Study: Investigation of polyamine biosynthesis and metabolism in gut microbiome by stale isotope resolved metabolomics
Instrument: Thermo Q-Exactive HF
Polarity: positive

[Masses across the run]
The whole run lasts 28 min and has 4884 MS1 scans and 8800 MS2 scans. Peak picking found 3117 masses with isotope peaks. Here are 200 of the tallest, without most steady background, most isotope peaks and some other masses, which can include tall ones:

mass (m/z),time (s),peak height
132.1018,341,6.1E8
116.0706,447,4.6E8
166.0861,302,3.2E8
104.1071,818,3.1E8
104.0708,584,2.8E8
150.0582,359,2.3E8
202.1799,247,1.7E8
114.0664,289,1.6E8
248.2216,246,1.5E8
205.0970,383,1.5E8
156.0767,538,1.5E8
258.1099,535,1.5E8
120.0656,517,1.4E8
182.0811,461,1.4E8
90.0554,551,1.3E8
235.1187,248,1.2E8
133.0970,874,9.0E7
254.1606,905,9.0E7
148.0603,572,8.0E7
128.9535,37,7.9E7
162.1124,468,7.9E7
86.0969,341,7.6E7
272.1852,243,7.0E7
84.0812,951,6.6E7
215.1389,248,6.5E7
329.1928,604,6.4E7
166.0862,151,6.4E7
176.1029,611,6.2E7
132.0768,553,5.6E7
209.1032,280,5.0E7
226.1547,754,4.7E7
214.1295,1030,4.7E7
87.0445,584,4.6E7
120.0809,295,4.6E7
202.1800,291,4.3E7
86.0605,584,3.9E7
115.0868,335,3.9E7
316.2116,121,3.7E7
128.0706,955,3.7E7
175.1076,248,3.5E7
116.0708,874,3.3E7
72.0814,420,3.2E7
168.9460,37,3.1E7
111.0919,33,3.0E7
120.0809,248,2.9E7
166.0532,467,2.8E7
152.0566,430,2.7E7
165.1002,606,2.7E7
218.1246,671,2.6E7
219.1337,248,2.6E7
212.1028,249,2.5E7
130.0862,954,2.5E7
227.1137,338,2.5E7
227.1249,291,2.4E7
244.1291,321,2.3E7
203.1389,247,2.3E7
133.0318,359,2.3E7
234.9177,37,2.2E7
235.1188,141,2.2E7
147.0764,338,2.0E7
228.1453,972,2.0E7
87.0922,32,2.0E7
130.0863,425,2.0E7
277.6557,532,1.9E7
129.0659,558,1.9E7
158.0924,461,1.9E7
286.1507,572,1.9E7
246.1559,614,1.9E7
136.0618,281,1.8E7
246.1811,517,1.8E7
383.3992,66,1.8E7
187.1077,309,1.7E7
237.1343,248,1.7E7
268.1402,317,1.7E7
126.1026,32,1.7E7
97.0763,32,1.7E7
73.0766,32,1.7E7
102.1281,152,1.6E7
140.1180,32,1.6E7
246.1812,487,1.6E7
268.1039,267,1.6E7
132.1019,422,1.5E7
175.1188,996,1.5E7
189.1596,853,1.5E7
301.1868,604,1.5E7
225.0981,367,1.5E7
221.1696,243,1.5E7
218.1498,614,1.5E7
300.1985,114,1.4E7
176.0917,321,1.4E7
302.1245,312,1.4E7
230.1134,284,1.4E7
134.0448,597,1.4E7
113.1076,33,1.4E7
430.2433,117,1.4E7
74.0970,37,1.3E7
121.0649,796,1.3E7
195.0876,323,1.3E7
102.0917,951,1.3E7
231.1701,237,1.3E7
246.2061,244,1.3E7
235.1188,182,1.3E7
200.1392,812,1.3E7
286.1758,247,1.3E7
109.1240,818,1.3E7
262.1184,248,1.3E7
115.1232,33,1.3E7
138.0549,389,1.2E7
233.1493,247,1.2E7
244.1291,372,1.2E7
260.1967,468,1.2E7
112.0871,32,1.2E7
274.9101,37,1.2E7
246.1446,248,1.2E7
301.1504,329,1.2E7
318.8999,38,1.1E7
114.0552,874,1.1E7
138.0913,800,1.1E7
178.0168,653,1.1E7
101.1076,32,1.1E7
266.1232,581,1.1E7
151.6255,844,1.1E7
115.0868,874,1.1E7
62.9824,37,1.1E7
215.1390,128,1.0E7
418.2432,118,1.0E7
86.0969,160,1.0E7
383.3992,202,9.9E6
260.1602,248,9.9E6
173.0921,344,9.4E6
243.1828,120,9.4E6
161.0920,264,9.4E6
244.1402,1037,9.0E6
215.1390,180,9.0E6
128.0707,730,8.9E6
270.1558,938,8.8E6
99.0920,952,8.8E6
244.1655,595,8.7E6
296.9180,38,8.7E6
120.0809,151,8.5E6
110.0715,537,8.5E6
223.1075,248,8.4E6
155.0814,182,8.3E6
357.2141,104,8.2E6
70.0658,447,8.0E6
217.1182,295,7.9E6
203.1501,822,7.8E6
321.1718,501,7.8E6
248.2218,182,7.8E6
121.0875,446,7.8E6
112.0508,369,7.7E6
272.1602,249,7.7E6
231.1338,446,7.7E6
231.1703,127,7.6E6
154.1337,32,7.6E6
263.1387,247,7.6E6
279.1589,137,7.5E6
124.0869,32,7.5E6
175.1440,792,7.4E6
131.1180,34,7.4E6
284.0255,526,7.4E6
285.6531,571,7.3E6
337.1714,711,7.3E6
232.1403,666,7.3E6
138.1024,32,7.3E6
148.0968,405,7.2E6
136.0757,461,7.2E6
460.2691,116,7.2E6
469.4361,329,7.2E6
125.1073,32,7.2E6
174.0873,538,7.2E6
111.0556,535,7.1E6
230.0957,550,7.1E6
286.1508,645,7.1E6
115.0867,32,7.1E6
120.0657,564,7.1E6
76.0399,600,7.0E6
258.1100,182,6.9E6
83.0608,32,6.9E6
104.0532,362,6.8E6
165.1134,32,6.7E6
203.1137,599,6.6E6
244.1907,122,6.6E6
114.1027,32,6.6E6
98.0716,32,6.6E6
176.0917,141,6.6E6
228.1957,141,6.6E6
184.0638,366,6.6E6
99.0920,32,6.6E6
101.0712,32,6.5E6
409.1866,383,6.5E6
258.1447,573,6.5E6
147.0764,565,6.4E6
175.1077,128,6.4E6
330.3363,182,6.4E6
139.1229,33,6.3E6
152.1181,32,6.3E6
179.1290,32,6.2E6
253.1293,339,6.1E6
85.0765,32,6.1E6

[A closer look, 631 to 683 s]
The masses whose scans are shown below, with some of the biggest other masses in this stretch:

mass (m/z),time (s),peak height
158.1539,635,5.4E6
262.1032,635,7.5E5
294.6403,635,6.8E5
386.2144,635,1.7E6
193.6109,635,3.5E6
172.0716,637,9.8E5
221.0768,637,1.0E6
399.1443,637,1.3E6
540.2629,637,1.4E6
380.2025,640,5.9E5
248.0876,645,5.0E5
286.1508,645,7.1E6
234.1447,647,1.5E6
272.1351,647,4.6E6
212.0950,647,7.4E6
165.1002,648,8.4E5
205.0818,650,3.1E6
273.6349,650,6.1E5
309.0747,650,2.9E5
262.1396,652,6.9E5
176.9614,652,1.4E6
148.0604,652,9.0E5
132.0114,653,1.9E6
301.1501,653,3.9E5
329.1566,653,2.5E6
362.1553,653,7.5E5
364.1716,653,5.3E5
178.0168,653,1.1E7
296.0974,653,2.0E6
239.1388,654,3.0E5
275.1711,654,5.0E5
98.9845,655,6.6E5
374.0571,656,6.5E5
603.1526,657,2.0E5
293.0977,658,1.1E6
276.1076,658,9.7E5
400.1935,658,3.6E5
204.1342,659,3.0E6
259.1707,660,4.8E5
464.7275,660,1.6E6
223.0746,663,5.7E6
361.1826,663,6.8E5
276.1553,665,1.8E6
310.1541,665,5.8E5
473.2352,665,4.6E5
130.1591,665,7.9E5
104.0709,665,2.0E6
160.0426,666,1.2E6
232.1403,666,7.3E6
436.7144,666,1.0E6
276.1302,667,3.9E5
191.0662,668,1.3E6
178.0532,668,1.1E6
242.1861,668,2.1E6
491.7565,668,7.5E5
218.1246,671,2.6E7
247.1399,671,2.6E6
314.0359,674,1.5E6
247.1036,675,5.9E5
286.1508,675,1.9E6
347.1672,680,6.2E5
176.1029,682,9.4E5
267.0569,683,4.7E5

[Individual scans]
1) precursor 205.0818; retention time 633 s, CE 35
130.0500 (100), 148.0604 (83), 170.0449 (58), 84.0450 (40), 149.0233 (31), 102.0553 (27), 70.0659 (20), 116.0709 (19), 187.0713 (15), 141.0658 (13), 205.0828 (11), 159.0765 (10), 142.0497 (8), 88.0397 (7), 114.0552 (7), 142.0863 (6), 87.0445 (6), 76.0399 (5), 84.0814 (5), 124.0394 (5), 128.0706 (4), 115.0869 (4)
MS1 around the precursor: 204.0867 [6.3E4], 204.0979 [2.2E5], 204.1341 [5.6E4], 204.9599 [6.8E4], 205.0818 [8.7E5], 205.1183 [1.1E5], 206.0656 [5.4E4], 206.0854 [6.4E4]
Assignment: Tentatively glycyl-glutamate, NCC(=O)NC(CCC(=O)O)C(=O)O or a related isomer (C7H12N2O5, [M+H]+). Likely class: Carboxylic acids and derivatives.
Assigned peaks: 70.0659 = C4H8N+ (loss of C3H5NO5) | 76.0399 = C2H6NO2+ (loss of C5H7NO3) | 84.0450 = C4H6NO+ (loss of C3H7NO4) | 84.0814 = C5H10N+ (loss of C2H3NO5) | 87.0445 = C4H7O2+ (loss of C3H6N2O3) | 88.0397 = C3H6NO2+ (loss of C4H7NO3) | 102.0553 = C4H8NO2+ (loss of C3H5NO3) | 114.0552 = C5H8NO2+ (loss of C2H5NO3) | 115.0869 = C5H11N2O+ (loss of C2H2O4) | 116.0709 = C5H10NO2+ (loss of C2H3NO3) | 124.0394 = C6H6NO2+ | 128.0706 = C6H10NO2+ (loss of CH3NO3) | 130.0500 = C5H8NO3+ (loss of C2H5NO2) | 141.0658 = C6H9N2O2+ (loss of CH2O2 + H2O) | 142.0497 = C6H8NO3+ (loss of CH5NO2) | 148.0604 = C5H10NO4+ (loss of C2H3NO) | 159.0765 = C6H11N2O3+ (loss of CH2O2) | 170.0449 = C7H8NO4+ (loss of H2O + NH3) | 187.0713 = C7H11N2O4+ (loss of H2O) | 205.0828 = C7H13N2O5+ precursor

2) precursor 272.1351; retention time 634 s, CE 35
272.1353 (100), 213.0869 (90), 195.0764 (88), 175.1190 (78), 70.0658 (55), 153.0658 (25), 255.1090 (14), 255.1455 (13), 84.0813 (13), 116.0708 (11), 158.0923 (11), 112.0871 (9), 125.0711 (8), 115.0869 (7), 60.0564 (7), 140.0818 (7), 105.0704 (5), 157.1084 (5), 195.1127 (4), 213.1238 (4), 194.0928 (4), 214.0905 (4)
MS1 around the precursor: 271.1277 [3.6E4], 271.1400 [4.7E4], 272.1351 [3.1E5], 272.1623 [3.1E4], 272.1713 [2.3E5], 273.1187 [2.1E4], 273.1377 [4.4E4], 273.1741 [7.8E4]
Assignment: Ion C10H18N5O4+, likely [M+H]+ of C10H17N5O4; structure open. Likely class: Carboxylic acids and derivatives.
Assigned peaks: 70.0658 = C4H8N+ | 84.0813 = C5H10N+ (loss of C5H8N4O4) | 112.0871 = C5H10N3+ (loss of C5H8N2O4) | 115.0869 = C5H11N2O+ (loss of C5H7N3O3) | 116.0708 = C5H10NO2+ (loss of C5H8N4O2) | 125.0711 = C6H9N2O+ (loss of C4H9N3O3) | 140.0818 = C6H10N3O+ (loss of C4H8N2O3) | 153.0658 = C7H9N2O2+ (loss of C3H9N3O2) | 157.1084 = C6H13N4O+ (loss of C4H5NO3) | 158.0923 = C6H12N3O2+ (loss of C4H6N2O2) | 175.1190 = C6H15N4O2+ (loss of C4H3NO2) | 194.0928 = C9H12N3O2+ (loss of CH6N2O2) | 195.0764 = C9H11N2O3+ (loss of CH7N3O) | 213.0869 = C9H13N2O4+ (loss of CH5N3) | 255.1090 = C10H15N4O4+ (loss of NH3) | 272.1353 = C10H18N5O4+ precursor
Chance of each structure for C10H17N5O4 [M+H]+: cyclo(L-arginyl-aspartyl), N=C(N)NCCCC1NC(=O)C(CC(=O)O)NC1=O 0.30 | something else 0.70

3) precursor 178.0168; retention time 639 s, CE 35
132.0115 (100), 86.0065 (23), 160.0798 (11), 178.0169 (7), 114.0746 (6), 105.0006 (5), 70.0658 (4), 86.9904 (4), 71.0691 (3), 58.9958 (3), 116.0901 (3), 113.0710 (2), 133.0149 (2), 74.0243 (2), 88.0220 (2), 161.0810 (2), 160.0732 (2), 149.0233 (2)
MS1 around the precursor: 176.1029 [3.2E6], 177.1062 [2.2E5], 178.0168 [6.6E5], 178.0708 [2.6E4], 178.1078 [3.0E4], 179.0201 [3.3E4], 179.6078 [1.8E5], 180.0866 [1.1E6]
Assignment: Likely Tidiacic, O=C(O)C1CSC(C(=O)O)N1 (C5H7NO4S, [M+H]+). Likely class: Carboxylic acids and derivatives.
Assigned peaks: 86.0065 = C3H4NS+ (loss of C2H4O4) | 105.0006 = C3H5O2S+ (loss of C2H3NO2) | 132.0115 = C4H6NO2S+ (loss of CH2O2) | 178.0169 = C5H8NO4S+ precursor
Chance of each structure for C5H7NO4S [M+H]+: Tidiacic, O=C(O)C1CSC(C(=O)O)N1 0.74 | something else 0.26

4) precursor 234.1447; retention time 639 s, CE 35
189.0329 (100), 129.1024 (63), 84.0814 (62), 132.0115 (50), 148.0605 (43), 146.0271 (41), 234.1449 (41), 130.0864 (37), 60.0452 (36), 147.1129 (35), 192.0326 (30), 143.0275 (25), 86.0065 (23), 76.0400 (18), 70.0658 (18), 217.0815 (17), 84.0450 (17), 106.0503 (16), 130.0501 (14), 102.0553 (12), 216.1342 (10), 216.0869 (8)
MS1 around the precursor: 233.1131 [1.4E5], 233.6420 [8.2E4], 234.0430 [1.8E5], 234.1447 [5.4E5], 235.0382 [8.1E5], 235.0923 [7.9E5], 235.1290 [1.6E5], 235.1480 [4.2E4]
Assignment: Ion C9H20N3O4+, likely [M+H]+ of C9H19N3O4; structure open. Likely class: Carboxylic acids and derivatives.
Assigned peaks: 60.0452 = C2H6NO+ (loss of C7H14N2O3) | 70.0658 = C4H8N+ (loss of C5H12N2O4) | 76.0400 = C2H6NO2+ (loss of C7H14N2O2) | 84.0450 = C4H6NO+ (loss of C5H14N2O3) | 84.0814 = C5H10N+ (loss of C4H10N2O4) | 102.0553 = C4H8NO2+ (loss of C5H12N2O2) | 106.0503 = C3H8NO3+ (loss of C6H12N2O) | 129.1024 = C6H13N2O+ (loss of C3H7NO3) | 130.0501 = C5H8NO3+ (loss of C4H12N2O) | 130.0864 = C6H12NO2+ (loss of C3H8N2O2) | 147.1129 = C6H15N2O2+ (loss of C3H5NO2) | 148.0605 = C5H10NO4+ (loss of C4H10N2) | 216.1342 = C9H18N3O3+ (loss of H2O) | 234.1449 = C9H20N3O4+ precursor

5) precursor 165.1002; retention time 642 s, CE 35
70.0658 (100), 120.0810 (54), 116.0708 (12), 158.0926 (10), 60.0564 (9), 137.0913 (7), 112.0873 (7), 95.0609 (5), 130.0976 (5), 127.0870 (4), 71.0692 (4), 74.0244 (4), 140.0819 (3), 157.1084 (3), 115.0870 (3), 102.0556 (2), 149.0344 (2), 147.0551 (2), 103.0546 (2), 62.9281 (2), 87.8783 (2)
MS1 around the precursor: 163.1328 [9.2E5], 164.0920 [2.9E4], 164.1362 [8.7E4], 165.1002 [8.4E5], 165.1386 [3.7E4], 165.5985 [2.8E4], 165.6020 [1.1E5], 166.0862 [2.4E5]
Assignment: Ion C9H13N2O+, likely [M+H]+ of C9H12N2O; structure open.
Assigned peaks: 70.0658 = C4H8N+ (loss of C5H5NO) | 95.0609 = C5H7N2+ (loss of C4H6O) | 120.0810 = C8H10N+ (loss of CH3NO) | 127.0870 = C6H11N2O+ (loss of C3H2)

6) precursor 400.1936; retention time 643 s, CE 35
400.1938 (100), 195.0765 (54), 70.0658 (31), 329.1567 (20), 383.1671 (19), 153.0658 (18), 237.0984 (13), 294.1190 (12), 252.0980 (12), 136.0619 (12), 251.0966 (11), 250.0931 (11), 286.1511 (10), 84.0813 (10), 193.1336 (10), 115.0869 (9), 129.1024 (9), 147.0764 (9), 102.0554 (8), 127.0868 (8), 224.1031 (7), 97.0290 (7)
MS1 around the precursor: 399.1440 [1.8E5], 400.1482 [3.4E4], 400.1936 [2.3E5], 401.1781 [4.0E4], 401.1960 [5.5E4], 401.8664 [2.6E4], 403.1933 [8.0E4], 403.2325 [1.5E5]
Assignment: Precursor loses NH3 to 383.1671. By mass alone: 153.0658 C7H9N2O2+, 147.0764 C5H11N2O3+, 136.0619 C5H6N5+, 129.1024 C6H13N2O+, 127.0868 C6H11N2O+, 115.0869 C5H11N2O+, 102.0554 C4H8NO2+, 97.0290 C5H5O2+, 84.0813 C5H10N+, 70.0658 C4H8N+. Commonly read as 136.0619 (protonated adenine), 84.0813 (lysine or pipecolate immonium), 70.0658 (proline immonium), though other structures fit.

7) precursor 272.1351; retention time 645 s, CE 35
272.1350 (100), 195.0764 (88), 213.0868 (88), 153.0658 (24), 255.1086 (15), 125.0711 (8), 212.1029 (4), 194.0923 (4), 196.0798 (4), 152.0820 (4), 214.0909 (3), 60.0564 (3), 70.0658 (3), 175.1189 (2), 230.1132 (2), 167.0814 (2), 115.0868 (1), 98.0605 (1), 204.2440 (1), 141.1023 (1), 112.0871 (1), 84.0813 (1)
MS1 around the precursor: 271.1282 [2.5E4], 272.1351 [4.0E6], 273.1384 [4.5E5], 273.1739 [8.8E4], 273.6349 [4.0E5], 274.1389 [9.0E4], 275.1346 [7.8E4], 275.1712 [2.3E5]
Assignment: Ion C10H18N5O4+, likely [M+H]+ of C10H17N5O4; structure open. Likely class: Carboxylic acids and derivatives.
Assigned peaks: 125.0711 = C6H9N2O+ (loss of C4H9N3O3) | 152.0820 = C7H10N3O+ (loss of C3H8N2O3) | 153.0658 = C7H9N2O2+ (loss of C3H9N3O2) | 194.0923 = C9H12N3O2+ (loss of CH6N2O2) | 195.0764 = C9H11N2O3+ (loss of CH7N3O) | 212.1029 = C9H14N3O3+ (loss of CH4N2O) | 213.0868 = C9H13N2O4+ (loss of CH5N3) | 255.1086 = C10H15N4O4+ (loss of NH3) | 272.1350 = C10H18N5O4+ precursor
Chance of each structure for C10H17N5O4 [M+H]+: cyclo(L-arginyl-aspartyl), N=C(N)NCCCC1NC(=O)C(CC(=O)O)NC1=O 0.30 | something else 0.70

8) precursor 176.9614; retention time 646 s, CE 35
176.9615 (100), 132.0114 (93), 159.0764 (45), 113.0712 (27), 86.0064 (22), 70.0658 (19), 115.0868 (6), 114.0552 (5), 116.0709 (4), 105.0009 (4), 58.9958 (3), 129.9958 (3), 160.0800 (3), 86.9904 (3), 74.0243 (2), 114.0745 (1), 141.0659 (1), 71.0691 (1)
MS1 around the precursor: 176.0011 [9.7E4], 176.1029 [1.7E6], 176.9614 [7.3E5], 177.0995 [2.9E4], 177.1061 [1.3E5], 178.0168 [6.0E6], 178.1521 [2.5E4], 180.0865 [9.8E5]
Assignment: No confident match or formula.

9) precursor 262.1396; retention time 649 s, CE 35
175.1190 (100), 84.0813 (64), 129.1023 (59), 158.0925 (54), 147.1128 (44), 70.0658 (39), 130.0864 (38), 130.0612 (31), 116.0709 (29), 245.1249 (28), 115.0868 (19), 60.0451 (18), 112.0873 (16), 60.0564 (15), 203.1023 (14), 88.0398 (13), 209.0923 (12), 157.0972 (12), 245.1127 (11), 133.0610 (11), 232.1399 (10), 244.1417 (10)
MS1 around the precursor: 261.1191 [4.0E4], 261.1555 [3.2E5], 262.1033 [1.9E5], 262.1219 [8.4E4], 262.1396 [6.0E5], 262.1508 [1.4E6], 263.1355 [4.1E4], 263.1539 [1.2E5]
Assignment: Ion C10H20N3O5+, likely [M+H]+ of C10H19N3O5; structure open. Likely class: Carboxylic acids and derivatives. The spectrum may be mixed.
Assigned peaks: 60.0451 = C2H6NO+ | 70.0658 = C4H8N+ (loss of C6H12N2O5) | 84.0813 = C5H10N+ (loss of C5H10N2O5) | 88.0398 = C3H6NO2+ (loss of C7H14N2O3) | 112.0873 = C5H10N3+ (loss of C5H10O5) | 115.0868 = C5H11N2O+ (loss of C5H9NO4) | 116.0709 = C5H10NO2+ (loss of C5H10N2O3) | 129.1023 = C6H13N2O+ (loss of C4H7NO4) | 130.0612 = C4H8N3O2+ (loss of C6H12O3) | 130.0864 = C6H12NO2+ (loss of C4H8N2O3) | 133.0610 = C4H9N2O3+ (loss of C6H11NO2) | 147.1128 = C6H15N2O2+ (loss of C4H5NO3) | 157.0972 = C7H13N2O2+ (loss of C3H7NO3) | 158.0925 = C6H12N3O2+ (loss of C4H8O3) | 203.1023 = C8H15N2O4+ (loss of C2H5NO) | 209.0923 = C10H13N2O3+ (loss of 2 H2O + NH3)

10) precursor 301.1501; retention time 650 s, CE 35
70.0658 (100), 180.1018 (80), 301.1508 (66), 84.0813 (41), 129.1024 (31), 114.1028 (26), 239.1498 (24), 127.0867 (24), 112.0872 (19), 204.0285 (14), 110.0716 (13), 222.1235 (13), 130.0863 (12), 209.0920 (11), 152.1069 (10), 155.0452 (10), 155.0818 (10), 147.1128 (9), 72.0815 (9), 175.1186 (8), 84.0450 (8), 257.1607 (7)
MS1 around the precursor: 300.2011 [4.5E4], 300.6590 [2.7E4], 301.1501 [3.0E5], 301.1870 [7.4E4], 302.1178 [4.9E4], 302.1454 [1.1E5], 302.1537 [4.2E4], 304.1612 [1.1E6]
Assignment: Ion C12H21N4O5+, likely [M+H]+ of C12H20N4O5; structure open.
Assigned peaks: 70.0658 = C4H8N+ | 72.0815 = C4H10N+ | 84.0450 = C4H6NO+ | 84.0813 = C5H10N+ | 110.0716 = C5H8N3+ (loss of C7H13NO5) | 112.0872 = C5H10N3+ (loss of C7H11NO5) | 114.1028 = C5H12N3+ (loss of C7H9NO5) | 127.0867 = C6H11N2O+ (loss of C6H10N2O4) | 129.1024 = C6H13N2O+ (loss of C6H8N2O4) | 130.0863 = C6H12NO2+ (loss of C6H9N3O3) | 147.1128 = C6H15N2O2+ (loss of C6H6N2O3) | 152.1069 = C9H14NO+ (loss of C3H7N3O4) | 155.0452 = C6H7N2O3+ (loss of C6H14N2O2) | 155.0818 = C7H11N2O2+ (loss of C5H10N2O3) | 175.1186 = C6H15N4O2+ (loss of C6H6O3) | 180.1018 = C10H14NO2+ (loss of C2H7N3O3) | 209.0920 = C10H13N2O3+ (loss of C2H8N2O2) | 222.1235 = C11H16N3O2+ (loss of CH5NO3) | 257.1607 = C11H21N4O3+ (loss of CO2) | 301.1508 = C12H21N4O5+ precursor
Chance of each structure for C12H20N4O5 [M+H]+: Gly-Pro-Gln, NCC(=O)N1CCCC1C(=O)NC(CCC(N)=O)C(=O)O 0.13 | something else 0.87

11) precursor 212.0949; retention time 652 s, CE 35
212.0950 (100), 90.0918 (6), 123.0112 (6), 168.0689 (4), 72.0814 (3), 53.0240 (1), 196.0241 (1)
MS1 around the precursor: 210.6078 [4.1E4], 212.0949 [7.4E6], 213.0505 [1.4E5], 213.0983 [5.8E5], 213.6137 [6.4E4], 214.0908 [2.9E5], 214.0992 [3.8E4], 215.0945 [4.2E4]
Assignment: Ion formula C7H18NO4S+; adduct and structure open. Likely class: Organic sulfonic acids and derivatives.
Assigned peaks: 72.0814 = C4H10N+ (loss of C3H8O4S) | 90.0918 = C4H12NO+ (loss of C3H6O3S) | 123.0112 = C3H7O3S+ (loss of C4H11NO) | 168.0689 = C5H14NO3S+ (loss of C2H4O) | 212.0950 = C7H18NO4S+ precursor

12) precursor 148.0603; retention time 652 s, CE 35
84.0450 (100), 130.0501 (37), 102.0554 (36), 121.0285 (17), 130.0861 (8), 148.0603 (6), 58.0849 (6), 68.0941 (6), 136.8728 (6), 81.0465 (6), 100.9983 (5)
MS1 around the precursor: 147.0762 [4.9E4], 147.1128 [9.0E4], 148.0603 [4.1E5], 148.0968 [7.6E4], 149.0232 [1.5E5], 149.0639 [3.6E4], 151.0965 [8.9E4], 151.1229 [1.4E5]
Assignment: Ion formula C5H10NO4+; adduct and structure open. Likely class: Carboxylic acids and derivatives. May be an in-source fragment.
Assigned peaks: 84.0450 = C4H6NO+ (loss of CH2O2 + H2O) | 102.0554 = C4H8NO2+ (loss of CH2O2) | 130.0501 = C5H8NO3+ (loss of H2O) | 148.0603 = C5H10NO4+ precursor

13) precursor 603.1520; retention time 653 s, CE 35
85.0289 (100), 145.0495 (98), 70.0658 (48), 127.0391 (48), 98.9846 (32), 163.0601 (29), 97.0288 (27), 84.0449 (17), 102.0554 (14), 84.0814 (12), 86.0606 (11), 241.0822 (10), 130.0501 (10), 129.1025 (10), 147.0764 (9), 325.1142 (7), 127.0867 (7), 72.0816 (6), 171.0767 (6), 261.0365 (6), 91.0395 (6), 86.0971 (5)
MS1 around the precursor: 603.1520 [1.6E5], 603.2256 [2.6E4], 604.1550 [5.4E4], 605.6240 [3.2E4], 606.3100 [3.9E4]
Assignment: By mass alone: 171.0767 C7H11N2O3+, 147.0764 C5H11N2O3+, 130.0501 C5H8NO3+, 129.1025 C6H13N2O+, 127.0867 C6H11N2O+, 127.0391 C6H7O3+, 102.0554 C4H8NO2+, 97.0288 C5H5O2+, 91.0395 C3H7O3+, 86.0971 C5H12N+, 86.0606 C4H8NO+, 85.0289 C4H5O2+, 84.0814 C5H10N+, 84.0449 C4H6NO+, 70.0658 C4H8N+. Commonly read as 84.0449 (glutamate or glutamine fragment), 70.0658 (proline immonium), though other structures fit. Formula candidates: C20H31N2O19+ 0.20.

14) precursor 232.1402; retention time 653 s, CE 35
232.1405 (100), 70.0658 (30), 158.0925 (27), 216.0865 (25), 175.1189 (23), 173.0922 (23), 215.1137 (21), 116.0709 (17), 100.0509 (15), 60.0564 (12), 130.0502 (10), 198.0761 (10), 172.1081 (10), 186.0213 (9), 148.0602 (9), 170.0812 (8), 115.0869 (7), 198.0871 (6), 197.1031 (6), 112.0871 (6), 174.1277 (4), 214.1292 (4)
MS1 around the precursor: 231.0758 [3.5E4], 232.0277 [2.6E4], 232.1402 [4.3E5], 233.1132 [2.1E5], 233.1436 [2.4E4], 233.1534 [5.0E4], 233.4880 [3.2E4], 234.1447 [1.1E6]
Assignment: Ion C8H18N5O3+, likely [M+H]+ of C8H17N5O3; structure open. Likely class: Carboxylic acids and derivatives.
Assigned peaks: 70.0658 = C4H8N+ (loss of C4H10N4O3) | 100.0509 = C3H6N3O+ (loss of C5H12N2O2) | 112.0871 = C5H10N3+ (loss of C3H8N2O3) | 115.0869 = C5H11N2O+ (loss of C3H7N3O2) | 116.0709 = C5H10NO2+ (loss of C3H8N4O) | 130.0502 = C5H8NO3+ (loss of C3H10N4) | 158.0925 = C6H12N3O2+ (loss of C2H6N2O) | 172.1081 = C7H14N3O2+ (loss of CH4N2O) | 173.0922 = C7H13N2O3+ (loss of CH5N3) | 175.1189 = C6H15N4O2+ (loss of C2H3NO) | 197.1031 = C8H13N4O2+ (loss of H2O + NH3) | 215.1137 = C8H15N4O3+ (loss of NH3) | 232.1405 = C8H18N5O3+ precursor
Chance of each structure for C8H17N5O3 [M+H]+: Gly-Arg, N=C(N)NCCCC(NC(=O)CN)C(=O)O 0.35 | Arginylglycine, N=C(N)NCCCC(N)C(=O)NCC(=O)O 0.06 | something else 0.59

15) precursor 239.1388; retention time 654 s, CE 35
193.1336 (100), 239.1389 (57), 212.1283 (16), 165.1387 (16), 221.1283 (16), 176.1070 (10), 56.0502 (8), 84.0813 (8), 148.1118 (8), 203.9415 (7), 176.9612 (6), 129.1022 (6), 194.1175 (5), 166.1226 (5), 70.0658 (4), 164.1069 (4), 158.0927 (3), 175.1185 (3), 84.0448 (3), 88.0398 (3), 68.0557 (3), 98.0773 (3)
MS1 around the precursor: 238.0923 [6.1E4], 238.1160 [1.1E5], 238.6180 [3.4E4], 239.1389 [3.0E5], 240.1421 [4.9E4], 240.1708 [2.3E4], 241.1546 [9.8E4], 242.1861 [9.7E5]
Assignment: Ion formula C12H19N2O3+; adduct and structure open. Likely class: Carboxylic acids and derivatives.
Assigned peaks: 56.0502 = C3H6N+ (loss of C9H13NO3) | 70.0658 = C4H8N+ (loss of C8H11NO3) | 84.0813 = C5H10N+ (loss of C7H9NO3) | 129.1022 = C6H13N2O+ (loss of C6H6O2) | 148.1118 = C10H14N+ (loss of C2H5NO3) | 165.1387 = C10H17N2+ (loss of C2H2O3) | 166.1226 = C10H16NO+ (loss of C2H3NO2) | 176.1070 = C11H14NO+ (loss of CH5NO2) | 193.1336 = C11H17N2O+ (loss of CH2O2) | 194.1175 = C11H16NO2+ (loss of CH3NO) | 212.1283 = C11H18NO3+ (loss of HCN) | 221.1283 = C12H17N2O2+ (loss of H2O) | 239.1389 = C12H19N2O3+ precursor
Chance of each structure for C12H18N2O3 [M+H]+: O=C(O)C1C2CNCC(C2)C2CCCC(=O)N21 0.04 | 2-amino-6-(2-formyl-5-methylpyrrol-1-yl)hexanoic acid, Cc1ccc(C=O)n1CCCCC(N)C(=O)O (in silico) 0.04 | O=C(O)C1CC2(CN1)CC1(CCCC1)NC2=O 0.03 | something else 0.89

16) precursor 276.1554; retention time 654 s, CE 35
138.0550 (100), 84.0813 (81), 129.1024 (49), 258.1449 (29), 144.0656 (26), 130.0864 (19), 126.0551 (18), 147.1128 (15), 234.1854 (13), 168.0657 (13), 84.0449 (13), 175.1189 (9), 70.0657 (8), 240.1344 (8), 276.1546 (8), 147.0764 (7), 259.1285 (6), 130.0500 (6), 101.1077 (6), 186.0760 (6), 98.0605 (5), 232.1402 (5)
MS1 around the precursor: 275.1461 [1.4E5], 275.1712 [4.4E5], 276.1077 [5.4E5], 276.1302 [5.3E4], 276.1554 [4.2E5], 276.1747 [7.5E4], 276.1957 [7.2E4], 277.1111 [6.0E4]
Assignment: Ion C11H22N3O5+, likely [M+H]+ of C11H21N3O5; structure open. Likely class: Carboxylic acids and derivatives.
Assigned peaks: 70.0657 = C4H8N+ | 84.0449 = C4H6NO+ (loss of C7H16N2O4) | 84.0813 = C5H10N+ (loss of C6H12N2O5) | 98.0605 = C5H8NO+ (loss of C6H14N2O4) | 101.1077 = C5H13N2+ (loss of C6H9NO5) | 126.0551 = C6H8NO2+ (loss of C5H14N2O3) | 129.1024 = C6H13N2O+ (loss of C5H9NO4) | 130.0500 = C5H8NO3+ (loss of C6H14N2O2) | 130.0864 = C6H12NO2+ (loss of C5H10N2O3) | 138.0550 = C7H8NO2+ | 144.0656 = C6H10NO3+ (loss of C5H12N2O2) | 147.0764 = C5H11N2O3+ (loss of C6H11NO2) | 147.1128 = C6H15N2O2+ (loss of C5H7NO3) | 168.0657 = C8H10NO3+ | 186.0760 = C8H12NO4+ (loss of C3H10N2O) | 240.1344 = C11H18N3O3+ (loss of 2 H2O) | 258.1449 = C11H20N3O4+ (loss of H2O) | 276.1546 = C11H22N3O5+ precursor
Chance of each structure for C11H21N3O5 [M+H]+: H-Glu-Lys-OH, NCCCCC(NC(=O)C(N)CCC(=O)O)C(=O)O 0.04 | lysylglutamic acid, NCCCCC(N)C(=O)NC(CCC(=O)O)C(=O)O 0.04 | gamma-Glutamyllysine, NCCCCC(NC(=O)CCC(N)C(=O)O)C(=O)O 0.03 | something else 0.89

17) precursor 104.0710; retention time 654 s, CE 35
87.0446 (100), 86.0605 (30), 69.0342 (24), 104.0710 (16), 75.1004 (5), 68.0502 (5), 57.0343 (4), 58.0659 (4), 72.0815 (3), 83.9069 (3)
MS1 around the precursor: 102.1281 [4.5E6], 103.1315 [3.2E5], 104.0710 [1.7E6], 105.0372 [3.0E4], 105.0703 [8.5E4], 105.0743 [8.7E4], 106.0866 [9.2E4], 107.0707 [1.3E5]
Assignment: Ion C4H10NO2+, likely [M+H]+ of C4H9NO2; structure open.
Assigned peaks: 57.0343 = C3H5O+ (loss of CH5NO) | 68.0502 = C4H6N+ (loss of 2 H2O) | 69.0342 = C4H5O+ (loss of H2O + NH3) | 86.0605 = C4H8NO+ (loss of H2O) | 87.0446 = C4H7O2+ (loss of NH3) | 104.0710 = C4H10NO2+ precursor
Chance of each structure for C4H9NO2 [M+H]+: gamma-Aminobutyric acid, NCCCC(=O)O 0.41 | something else 0.59

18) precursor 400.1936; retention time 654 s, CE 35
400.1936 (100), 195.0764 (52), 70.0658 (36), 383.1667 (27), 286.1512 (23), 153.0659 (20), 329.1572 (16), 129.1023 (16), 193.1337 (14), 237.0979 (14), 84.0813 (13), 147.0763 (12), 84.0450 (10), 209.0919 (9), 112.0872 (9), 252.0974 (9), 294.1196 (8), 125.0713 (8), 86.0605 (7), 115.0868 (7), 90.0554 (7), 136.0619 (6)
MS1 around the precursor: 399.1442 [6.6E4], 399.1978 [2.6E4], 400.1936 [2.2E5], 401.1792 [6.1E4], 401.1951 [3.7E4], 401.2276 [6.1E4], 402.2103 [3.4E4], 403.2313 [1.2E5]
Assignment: Ion formula C15H26N7O6+; adduct and structure open. Another ion of the same compound would help confirm this.
Assigned peaks: 70.0658 = C4H8N+ | 84.0450 = C4H6NO+ | 84.0813 = C5H10N+ | 86.0605 = C4H8NO+ | 90.0554 = C3H8NO2+ | 112.0872 = C5H10N3+ | 115.0868 = C5H11N2O+ | 125.0713 = C6H9N2O+ | 129.1023 = C6H13N2O+ | 136.0619 = C5H6N5+ | 147.0763 = C5H11N2O3+ | 153.0659 = C7H9N2O2+ | 193.1337 = C11H17N2O+ | 195.0764 = C9H11N2O3+ | 209.0919 = C10H13N2O3+ (loss of C5H13N5O3) | 252.0974 = C9H12N6O3+• | 286.1512 = C11H20N5O4+ (loss of C4H6N2O2) | 294.1196 = C12H16N5O4+ (loss of C3H10N2O2) | 329.1572 = C12H21N6O5+ (loss of C3H5NO) | 400.1936 = C15H26N7O6+ precursor

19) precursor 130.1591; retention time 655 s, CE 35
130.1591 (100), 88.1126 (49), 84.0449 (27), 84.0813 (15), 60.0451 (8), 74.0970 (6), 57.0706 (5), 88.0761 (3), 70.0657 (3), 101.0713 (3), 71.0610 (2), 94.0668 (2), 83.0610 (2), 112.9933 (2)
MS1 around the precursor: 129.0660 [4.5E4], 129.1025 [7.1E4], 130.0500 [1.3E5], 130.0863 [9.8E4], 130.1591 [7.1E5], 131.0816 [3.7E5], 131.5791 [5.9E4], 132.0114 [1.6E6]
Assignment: Ion formula C8H20N+; adduct and structure open. Likely class: Organonitrogen compounds.
Assigned peaks: 57.0706 = C4H9+ (loss of C4H11N) | 74.0970 = C4H12N+ (loss of C4H8) | 88.1126 = C5H14N+ (loss of C3H6) | 130.1591 = C8H20N+ precursor

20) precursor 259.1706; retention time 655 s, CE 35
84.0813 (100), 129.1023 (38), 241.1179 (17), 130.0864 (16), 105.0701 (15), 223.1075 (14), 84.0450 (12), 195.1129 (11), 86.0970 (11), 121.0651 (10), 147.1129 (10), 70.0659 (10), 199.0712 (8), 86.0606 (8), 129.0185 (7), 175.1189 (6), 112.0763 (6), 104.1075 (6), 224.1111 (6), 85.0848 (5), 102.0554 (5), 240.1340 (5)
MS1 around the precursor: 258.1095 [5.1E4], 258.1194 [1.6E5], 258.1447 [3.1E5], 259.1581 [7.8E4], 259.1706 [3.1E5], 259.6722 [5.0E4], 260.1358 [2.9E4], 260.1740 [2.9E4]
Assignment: By mass alone: 121.0651 C8H9O+, 105.0701 C8H9+, 86.0970 C5H12N+, 84.0813 C5H10N+. Commonly read as 84.0813 (lysine or pipecolate immonium), though other structures fit.

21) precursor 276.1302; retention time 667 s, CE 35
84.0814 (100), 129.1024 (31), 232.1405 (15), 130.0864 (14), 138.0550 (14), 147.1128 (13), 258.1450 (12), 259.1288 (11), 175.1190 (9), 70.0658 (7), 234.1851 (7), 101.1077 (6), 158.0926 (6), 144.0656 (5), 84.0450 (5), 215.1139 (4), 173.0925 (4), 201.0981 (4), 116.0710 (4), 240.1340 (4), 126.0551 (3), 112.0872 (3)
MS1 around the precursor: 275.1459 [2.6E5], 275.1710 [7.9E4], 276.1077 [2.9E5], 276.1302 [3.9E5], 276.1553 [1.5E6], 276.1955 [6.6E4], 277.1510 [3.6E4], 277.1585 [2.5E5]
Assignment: Formula candidates: C9H18N5O5+ 0.88. Top candidate: [M+H]+ of C9H17N5O5. If C9H18N5O5+: peaks explained: 232.1405 C8H18N5O3+, 215.1139 C8H15N4O3+, 201.0981 C7H13N4O3+, 175.1190 C6H15N4O2+, 173.0925 C7H13N2O3+, 158.0926 C6H12N3O2+, 147.1128 C6H15N2O2+, 144.0656 C6H10NO3+, 138.0550 C7H8NO2+, 130.0864 C6H12NO2+, 129.1024 C6H13N2O+, 116.0710 C5H10NO2+, 101.1077 C5H13N2+, 84.0814 C5H10N+, 84.0450 C4H6NO+, 70.0658 C4H8N+. The spectrum may be mixed.

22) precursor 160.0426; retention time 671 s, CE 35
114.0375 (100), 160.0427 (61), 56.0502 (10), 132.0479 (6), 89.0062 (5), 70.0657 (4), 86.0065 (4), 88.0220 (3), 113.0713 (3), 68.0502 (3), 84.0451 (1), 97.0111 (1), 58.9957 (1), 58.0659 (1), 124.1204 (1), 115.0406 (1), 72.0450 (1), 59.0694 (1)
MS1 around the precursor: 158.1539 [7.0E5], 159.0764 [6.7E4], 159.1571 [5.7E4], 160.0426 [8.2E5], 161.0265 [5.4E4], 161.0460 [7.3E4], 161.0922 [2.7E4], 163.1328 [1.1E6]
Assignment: Ion formula C6H10NO2S+; adduct and structure open.
Assigned peaks: 56.0502 = C3H6N+ (loss of C3H4O2S) | 70.0657 = C4H8N+ (loss of C2H2O2S) | 89.0062 = C3H5OS+ (loss of C3H5NO) | 114.0375 = C5H8NS+ (loss of CH2O2) | 132.0479 = C5H10NOS+ (loss of CO) | 160.0427 = C6H10NO2S+ precursor

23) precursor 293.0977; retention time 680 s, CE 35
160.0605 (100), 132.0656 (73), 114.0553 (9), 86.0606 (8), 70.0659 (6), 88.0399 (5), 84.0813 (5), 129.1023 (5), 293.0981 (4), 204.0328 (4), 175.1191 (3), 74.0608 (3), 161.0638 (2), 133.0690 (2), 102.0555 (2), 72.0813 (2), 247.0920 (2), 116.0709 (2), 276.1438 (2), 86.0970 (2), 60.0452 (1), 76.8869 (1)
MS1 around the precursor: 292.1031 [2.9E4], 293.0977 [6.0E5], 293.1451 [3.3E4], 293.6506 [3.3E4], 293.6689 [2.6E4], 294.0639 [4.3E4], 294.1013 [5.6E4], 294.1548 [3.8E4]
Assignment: [M+H]+, C10H16N2O8, O=C(O)CN(CCN(CC(=O)O)CC(=O)O)CC(=O)O, EDTA [level 2]. Class: Organic acids and derivatives / Carboxylic acids and derivatives.
Assigned peaks: 60.0452 = C2H6NO+ | 74.0608 = C3H8NO+ | 86.0606 = C4H8NO+ | 88.0399 = C3H6NO2+ | 102.0555 = C4H8NO2+ (loss of C6H9NO6) | 114.0553 = C5H8NO2+ (loss of C5H9NO6) | 132.0656 = C5H10NO3+ (loss of C5H7NO5) | 160.0605 = C6H10NO4+ (loss of C4H7NO4) | 293.0981 = C10H17N2O8+ precursor

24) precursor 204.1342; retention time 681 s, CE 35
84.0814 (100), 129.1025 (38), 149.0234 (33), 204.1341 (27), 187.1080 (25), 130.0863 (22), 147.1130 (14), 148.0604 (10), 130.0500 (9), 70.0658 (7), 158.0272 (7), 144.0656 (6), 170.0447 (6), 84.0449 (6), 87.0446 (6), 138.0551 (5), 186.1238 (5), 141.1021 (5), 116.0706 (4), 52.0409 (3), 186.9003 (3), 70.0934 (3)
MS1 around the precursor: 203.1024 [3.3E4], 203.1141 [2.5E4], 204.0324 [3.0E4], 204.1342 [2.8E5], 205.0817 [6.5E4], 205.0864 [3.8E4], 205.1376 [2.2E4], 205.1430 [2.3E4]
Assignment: Ion C8H18N3O3+, likely [M+H]+ of C8H17N3O3; structure open. Likely class: Carboxylic acids and derivatives.
Assigned peaks: 70.0658 = C4H8N+ (loss of C4H10N2O3) | 84.0449 = C4H6NO+ (loss of C4H12N2O2) | 84.0814 = C5H10N+ (loss of C3H8N2O3) | 87.0446 = C4H7O2+ (loss of C4H11N3O) | 129.1025 = C6H13N2O+ (loss of C2H5NO2) | 130.0500 = C5H8NO3+ (loss of C3H10N2) | 130.0863 = C6H12NO2+ (loss of C2H6N2O) | 141.1021 = C7H13N2O+ (loss of CH5NO2) | 144.0656 = C6H10NO3+ (loss of C2H8N2) | 147.1130 = C6H15N2O2+ (loss of C2H3NO) | 186.1238 = C8H16N3O2+ (loss of H2O) | 187.1080 = C8H15N2O3+ (loss of NH3) | 204.1341 = C8H18N3O3+ precursor
Chance of each structure for C8H17N3O3 [M+H]+: GK dipeptide, NCCCCC(NC(=O)CN)C(=O)O 0.49 | lysylglycine, NCCCCC(N)C(=O)NCC(=O)O 0.10 | something else 0.41

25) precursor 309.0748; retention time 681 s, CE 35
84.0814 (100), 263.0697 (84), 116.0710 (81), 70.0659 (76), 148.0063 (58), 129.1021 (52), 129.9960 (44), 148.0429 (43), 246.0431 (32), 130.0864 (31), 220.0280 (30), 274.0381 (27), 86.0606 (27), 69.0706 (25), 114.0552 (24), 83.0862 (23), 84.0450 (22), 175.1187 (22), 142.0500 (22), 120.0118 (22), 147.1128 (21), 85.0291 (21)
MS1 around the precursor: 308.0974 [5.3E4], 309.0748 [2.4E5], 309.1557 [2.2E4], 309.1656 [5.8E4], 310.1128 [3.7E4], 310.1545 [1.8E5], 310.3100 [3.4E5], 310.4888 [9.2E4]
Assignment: Precursor loses H2O + NH3 to 274.0381, CH2O2 to 263.0697. Formula candidates: C10H17N2O7S+ 0.89; C13H14ClN4O3+ 0.11. Top candidate: [M+H]+ of C10H16N2O7S. If C10H17N2O7S+: fragment formulas: 274.0381 C10H12NO6S+, 263.0697 C9H15N2O5S+, 246.0431 C9H12NO5S+, 220.0280 C7H10NO5S+, 148.0429 C5H10NO2S+, 148.0063 C4H6NO3S+, 147.1128 C6H15N2O2+, 142.0500 C6H8NO3+, 130.0864 C6H12NO2+, 129.9960 C4H4NO2S+, 129.1021 C6H13N2O+, 120.0118 C3H6NO2S+, 116.0710 C5H10NO2+, 114.0552 C5H8NO2+, 86.0606 C4H8NO+, 85.0291 C4H5O2+, 84.0814 C5H10N+, 84.0450 C4H6NO+, 83.0862 C6H11+, 70.0659 C4H8N+, 69.0706 C5H9+.

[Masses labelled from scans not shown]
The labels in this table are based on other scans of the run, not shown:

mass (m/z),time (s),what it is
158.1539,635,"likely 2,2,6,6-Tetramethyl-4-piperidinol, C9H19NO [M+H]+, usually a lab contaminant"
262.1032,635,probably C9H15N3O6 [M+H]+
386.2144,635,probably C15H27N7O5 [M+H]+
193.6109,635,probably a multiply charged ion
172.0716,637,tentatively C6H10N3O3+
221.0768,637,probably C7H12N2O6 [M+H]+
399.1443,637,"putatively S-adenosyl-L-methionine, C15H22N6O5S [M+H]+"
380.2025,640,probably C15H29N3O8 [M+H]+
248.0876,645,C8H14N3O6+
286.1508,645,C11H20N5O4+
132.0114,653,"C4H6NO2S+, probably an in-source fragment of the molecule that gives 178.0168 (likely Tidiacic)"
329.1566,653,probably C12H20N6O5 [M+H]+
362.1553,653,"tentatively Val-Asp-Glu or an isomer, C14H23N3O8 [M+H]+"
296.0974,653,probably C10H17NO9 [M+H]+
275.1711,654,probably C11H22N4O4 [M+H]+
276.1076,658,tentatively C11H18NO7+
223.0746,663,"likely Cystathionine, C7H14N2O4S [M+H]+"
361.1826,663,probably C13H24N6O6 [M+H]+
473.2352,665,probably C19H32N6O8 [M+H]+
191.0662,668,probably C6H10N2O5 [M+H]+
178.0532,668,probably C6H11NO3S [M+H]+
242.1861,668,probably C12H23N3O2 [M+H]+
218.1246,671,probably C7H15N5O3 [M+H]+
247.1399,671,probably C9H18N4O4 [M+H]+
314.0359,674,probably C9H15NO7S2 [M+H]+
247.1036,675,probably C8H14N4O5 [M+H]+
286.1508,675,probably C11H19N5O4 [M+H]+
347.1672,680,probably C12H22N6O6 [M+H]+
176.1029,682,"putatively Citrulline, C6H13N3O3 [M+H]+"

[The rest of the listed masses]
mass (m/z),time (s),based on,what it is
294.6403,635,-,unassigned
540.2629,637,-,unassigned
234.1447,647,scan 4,probably C9H19N3O4 [M+H]+
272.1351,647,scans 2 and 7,probably C10H17N5O4 [M+H]+
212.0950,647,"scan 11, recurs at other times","C7H18NO4S+ (perhaps background, or a peak's tail)"
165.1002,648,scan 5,probably C9H12N2O [M+H]+
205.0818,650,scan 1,"tentatively glycyl-glutamate or an isomer, C7H12N2O5 [M+H]+"
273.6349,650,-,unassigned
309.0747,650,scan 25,unassigned
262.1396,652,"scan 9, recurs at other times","probably C10H19N3O5 [M+H]+ (the spectrum may be mixed) (perhaps background, or a peak's tail)"
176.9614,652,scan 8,unassigned
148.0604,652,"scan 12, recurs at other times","C5H10NO4+ (perhaps background, or a peak's tail)"
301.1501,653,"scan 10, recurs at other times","probably C12H20N4O5 [M+H]+ (perhaps background, or a peak's tail)"
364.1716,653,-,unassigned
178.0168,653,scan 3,"likely Tidiacic, C5H7NO4S [M+H]+"
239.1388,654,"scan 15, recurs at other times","C12H19N2O3+ (perhaps background, or a peak's tail)"
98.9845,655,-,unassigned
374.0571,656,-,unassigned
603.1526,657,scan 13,unassigned
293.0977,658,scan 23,"putatively EDTA, C10H16N2O8 [M+H]+, usually a lab contaminant"
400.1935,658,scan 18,probably C15H26N7O6+
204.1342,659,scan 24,probably C8H17N3O3 [M+H]+
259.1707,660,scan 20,unassigned
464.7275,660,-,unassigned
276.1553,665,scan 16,probably C11H21N3O5 [M+H]+
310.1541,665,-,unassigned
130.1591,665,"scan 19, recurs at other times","C8H20N+ (perhaps background, or a peak's tail)"
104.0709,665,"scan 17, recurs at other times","probably C4H9NO2 [M+H]+ (perhaps background, or a peak's tail)"
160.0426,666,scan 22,C6H10NO2S+
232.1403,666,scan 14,probably C8H17N5O3 [M+H]+
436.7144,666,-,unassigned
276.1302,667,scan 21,unassigned
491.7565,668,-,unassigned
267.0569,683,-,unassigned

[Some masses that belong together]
- At 653 s, 2 masses probably come from one molecule, likely Tidiacic (C5H7NO4S): 178.0168 [M+H]+ and 132.0114 fragment.